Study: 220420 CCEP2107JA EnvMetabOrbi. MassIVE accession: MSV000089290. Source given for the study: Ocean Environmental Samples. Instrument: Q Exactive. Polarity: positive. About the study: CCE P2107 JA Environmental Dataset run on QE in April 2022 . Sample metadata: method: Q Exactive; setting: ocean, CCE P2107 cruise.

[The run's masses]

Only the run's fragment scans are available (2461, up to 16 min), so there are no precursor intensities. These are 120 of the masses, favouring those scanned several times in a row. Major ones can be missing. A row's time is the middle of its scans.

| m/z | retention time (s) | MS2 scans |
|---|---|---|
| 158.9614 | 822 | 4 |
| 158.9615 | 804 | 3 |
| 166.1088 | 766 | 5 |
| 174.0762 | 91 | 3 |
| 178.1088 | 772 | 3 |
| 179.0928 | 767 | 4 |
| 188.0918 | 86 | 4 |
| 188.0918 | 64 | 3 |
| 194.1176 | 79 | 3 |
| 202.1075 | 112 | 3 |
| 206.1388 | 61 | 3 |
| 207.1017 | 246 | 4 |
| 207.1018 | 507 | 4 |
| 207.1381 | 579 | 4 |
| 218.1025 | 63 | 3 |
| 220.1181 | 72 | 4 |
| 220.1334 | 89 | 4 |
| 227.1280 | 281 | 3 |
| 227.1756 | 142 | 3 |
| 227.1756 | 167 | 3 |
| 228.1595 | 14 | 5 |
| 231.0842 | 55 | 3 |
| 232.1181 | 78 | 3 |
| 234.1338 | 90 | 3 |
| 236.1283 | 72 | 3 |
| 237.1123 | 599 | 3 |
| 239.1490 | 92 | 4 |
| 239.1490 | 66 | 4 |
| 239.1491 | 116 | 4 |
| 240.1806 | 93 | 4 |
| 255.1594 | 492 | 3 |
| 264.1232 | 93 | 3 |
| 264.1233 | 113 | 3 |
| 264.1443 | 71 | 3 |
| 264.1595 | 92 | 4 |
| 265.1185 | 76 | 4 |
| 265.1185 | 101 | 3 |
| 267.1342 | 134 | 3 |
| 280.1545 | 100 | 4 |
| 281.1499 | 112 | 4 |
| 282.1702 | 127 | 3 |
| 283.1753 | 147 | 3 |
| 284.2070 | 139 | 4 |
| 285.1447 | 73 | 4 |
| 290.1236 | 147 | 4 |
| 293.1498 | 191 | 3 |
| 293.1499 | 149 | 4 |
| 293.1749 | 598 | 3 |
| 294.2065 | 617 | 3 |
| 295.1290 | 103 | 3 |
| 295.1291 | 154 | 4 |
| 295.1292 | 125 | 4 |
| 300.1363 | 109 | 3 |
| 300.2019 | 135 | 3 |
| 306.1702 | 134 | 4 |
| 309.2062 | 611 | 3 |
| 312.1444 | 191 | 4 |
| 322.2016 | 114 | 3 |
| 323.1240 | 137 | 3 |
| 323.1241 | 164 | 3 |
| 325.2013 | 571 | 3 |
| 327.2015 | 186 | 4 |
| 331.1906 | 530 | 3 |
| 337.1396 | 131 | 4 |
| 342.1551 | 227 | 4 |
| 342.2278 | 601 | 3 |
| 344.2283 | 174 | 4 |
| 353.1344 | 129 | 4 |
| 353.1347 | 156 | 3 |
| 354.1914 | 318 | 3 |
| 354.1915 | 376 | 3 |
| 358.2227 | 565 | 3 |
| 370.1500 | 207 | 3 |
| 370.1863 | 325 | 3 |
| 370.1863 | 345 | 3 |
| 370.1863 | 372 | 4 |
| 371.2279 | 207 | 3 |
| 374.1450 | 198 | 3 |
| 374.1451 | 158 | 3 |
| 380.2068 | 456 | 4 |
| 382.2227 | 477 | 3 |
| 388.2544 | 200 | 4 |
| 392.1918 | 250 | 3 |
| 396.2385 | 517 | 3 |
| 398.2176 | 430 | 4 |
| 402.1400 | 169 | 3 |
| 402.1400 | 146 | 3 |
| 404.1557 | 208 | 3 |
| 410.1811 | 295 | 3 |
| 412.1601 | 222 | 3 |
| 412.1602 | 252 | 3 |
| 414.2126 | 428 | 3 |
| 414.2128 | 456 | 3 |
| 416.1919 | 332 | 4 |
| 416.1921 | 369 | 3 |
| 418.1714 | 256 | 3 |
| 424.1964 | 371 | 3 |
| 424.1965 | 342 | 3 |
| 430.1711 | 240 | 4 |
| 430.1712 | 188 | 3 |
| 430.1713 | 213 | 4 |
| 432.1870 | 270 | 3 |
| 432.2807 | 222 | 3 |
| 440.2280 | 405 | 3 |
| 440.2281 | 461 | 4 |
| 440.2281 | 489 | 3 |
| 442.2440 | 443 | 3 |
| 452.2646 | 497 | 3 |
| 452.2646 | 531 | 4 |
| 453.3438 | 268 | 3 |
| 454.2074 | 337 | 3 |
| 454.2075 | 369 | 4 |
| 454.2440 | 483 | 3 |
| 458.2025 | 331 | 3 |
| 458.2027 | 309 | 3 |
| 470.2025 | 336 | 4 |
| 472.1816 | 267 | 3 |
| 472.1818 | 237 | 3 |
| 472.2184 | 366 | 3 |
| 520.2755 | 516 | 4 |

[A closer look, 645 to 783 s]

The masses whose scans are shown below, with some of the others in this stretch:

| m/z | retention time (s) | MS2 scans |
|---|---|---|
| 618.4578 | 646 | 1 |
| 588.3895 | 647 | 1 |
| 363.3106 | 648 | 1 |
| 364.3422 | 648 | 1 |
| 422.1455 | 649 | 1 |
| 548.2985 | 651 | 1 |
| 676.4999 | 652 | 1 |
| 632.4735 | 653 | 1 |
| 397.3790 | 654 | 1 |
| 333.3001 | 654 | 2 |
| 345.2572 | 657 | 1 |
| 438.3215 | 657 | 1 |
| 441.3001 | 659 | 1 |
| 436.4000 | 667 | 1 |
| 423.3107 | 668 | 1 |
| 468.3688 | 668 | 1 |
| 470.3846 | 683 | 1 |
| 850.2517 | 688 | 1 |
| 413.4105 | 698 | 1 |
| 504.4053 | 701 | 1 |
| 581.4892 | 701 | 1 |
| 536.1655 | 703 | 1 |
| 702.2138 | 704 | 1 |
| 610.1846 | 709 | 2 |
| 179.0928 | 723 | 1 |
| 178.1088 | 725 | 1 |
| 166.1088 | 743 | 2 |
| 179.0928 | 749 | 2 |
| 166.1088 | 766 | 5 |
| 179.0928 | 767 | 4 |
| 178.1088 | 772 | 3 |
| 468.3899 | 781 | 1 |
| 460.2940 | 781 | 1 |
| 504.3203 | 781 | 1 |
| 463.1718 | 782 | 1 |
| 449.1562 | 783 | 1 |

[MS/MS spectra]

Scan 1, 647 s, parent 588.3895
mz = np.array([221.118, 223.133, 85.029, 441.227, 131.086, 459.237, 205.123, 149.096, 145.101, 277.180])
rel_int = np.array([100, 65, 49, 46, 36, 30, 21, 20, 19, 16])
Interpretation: Tentative composition C34H54NO7+.

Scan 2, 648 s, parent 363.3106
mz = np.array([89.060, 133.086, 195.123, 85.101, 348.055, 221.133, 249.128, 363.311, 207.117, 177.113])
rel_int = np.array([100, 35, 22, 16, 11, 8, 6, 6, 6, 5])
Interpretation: Peaks explained: 195.123 C8H19O5+, 85.101 C6H13+. Tentatively 3,6,9,12-Tetraoxatetracosan-1-ol, CCCCCCCCCCCCOCCOCCOCCOCCO or a related isomer (C20H42O5, [M+H]+).
Ranked candidates for C20H42O5 [M+H]+:
- 29% 3,6,9,12-Tetraoxatetracosan-1-ol, CCCCCCCCCCCCOCCOCCOCCOCCO
- 3% 2-[2-[2-[2-(3-methylundecoxy)ethoxy]ethoxy]ethoxy]ethanol, CCCCCCCCC(C)CCOCCOCCOCCOCCO
- 68% none of these

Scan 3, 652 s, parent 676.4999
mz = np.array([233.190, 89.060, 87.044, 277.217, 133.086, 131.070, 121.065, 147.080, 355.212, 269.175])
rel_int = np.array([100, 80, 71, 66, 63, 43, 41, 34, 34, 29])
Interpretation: Likely formula C36H66O10 ([M+NH4]+, ion C36H70NO10+).
Ranked candidates for C36H66O10 [M+NH4]+:
- 7% CCCCCCCCCCCCc1ccc(OCCOCCOCCOCCOCCOCCOCCOCCOCCO)cc1
- 5% CCCCOCCOCCOCCOCCOCCOCCOCCOCCOCCOc1ccc(C(C)(C)CC(C)(C)C)cc1 (in silico)
- 4% CCCCCCCCc1ccc(OCCOCCOCCOCCOCCOCCOCCOCCOCCOCCCC)cc1
- 84% none of these

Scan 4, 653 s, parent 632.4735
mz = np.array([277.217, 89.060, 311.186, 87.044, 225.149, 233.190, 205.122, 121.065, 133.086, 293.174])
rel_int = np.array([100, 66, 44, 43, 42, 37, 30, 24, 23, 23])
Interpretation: Likely formula C34H62O9 ([M+NH4]+, ion C34H66NO9+).

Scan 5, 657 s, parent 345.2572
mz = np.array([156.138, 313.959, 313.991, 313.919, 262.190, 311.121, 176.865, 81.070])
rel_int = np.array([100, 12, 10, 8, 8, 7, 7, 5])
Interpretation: Small ions: 156.138 C9H18NO+, 81.070 C6H9+. Formula: undetermined. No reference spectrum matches.

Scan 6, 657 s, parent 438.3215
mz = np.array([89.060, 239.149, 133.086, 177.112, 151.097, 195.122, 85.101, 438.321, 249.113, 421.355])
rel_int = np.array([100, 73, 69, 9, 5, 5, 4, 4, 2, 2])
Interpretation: Small ions: 151.097 C6H15O4+, 133.086 C6H13O3+, 89.060 C4H9O2+. Possible markers: 133.086 (polyethylene glycol unit), 89.060 (polyethylene glycol unit). Formula: undetermined. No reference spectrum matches.

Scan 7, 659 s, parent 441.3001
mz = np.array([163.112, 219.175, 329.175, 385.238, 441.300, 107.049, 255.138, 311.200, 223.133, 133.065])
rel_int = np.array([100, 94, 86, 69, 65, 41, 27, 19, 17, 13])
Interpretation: Peaks explained: 329.175 C20H25O4+, 219.175 C15H23O+, 163.112 C11H15O+. Composition C28H41O4+; not identified further.

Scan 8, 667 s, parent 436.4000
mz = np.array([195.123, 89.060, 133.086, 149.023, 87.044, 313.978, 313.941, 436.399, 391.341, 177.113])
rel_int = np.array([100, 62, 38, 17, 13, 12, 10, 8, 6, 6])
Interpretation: Assigned product ions: 195.123 C8H19O5+, 87.044 C4H7O2+. Likely formula C24H50O5 ([M+NH4]+, ion C24H54NO5+). Likely class: Organooxygen compounds.
Ranked candidates for C24H50O5 [M+NH4]+:
- 51% 2-[2-[2-(2-hexadecoxyethoxy)ethoxy]ethoxy]ethanol, CCCCCCCCCCCCCCCCOCCOCCOCCOCCO
- 49% none of these

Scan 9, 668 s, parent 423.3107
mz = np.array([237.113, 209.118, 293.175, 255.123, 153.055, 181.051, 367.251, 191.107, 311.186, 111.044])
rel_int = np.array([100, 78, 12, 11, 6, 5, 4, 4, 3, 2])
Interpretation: Composition C25H43O5+; not identified further.

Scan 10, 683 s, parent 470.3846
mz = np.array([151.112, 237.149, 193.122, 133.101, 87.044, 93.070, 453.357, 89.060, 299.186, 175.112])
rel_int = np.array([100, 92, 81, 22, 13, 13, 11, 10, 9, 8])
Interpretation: Assigned product ions: 237.149 C14H21O3+, 151.112 C10H15O+. Tentative composition C27H52NO5+.

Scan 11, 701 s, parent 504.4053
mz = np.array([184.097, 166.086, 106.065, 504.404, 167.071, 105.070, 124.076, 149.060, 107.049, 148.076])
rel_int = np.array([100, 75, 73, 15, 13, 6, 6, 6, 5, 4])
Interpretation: Tentative composition C31H54NO4+.

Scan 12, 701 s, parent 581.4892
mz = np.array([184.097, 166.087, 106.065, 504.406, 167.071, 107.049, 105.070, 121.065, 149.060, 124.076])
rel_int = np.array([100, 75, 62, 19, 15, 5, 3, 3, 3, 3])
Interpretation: Small ions: 167.071 C9H11O3+, 166.087 C9H12NO2+, 106.065 C7H8N+. Tentative formulas, best first: C34H65N2O5+ 0.80. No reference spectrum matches.

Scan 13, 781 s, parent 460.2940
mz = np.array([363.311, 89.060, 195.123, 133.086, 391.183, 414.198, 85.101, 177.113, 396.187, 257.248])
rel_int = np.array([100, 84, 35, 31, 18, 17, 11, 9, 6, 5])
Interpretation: Likely formula C20H42O8S ([M+NH4]+, ion C20H46NO8S+). Likely class: Organic sulfuric acids and derivatives.

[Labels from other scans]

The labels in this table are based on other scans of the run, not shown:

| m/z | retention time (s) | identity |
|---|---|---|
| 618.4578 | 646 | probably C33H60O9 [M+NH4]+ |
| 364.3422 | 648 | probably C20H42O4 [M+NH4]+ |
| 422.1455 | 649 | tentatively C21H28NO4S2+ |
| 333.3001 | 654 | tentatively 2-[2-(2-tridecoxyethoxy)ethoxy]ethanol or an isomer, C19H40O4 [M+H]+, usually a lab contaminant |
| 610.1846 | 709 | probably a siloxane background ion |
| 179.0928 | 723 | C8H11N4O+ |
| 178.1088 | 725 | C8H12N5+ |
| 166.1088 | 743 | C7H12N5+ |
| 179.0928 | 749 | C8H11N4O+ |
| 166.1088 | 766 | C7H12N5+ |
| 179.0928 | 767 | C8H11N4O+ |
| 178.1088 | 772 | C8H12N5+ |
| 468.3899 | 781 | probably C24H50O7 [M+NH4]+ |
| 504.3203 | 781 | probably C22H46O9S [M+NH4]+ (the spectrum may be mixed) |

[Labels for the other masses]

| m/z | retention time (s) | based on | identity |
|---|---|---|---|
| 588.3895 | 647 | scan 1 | tentatively C34H54NO7+ |
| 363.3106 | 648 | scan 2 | tentatively 3,6,9,12-Tetraoxatetracosan-1-ol or an isomer, C20H42O5 [M+H]+, usually a lab contaminant |
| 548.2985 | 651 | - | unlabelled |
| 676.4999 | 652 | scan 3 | probably C36H66O10 [M+NH4]+ |
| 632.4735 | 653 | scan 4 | probably C34H62O9 [M+NH4]+ |
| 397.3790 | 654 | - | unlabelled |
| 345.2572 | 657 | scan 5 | unlabelled |
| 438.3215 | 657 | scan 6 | unlabelled |
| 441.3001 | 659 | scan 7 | C28H41O4+ |
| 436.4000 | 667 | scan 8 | probably C24H50O5 [M+NH4]+ |
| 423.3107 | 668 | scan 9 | C25H43O5+ |
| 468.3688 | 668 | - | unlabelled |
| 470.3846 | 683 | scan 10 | tentatively C27H52NO5+ |
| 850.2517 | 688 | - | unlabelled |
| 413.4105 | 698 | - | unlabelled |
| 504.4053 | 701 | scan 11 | tentatively C31H54NO4+ |
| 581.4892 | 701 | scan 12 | unlabelled |
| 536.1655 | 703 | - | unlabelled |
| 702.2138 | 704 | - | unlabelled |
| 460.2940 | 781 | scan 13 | probably C20H42O8S [M+NH4]+ |
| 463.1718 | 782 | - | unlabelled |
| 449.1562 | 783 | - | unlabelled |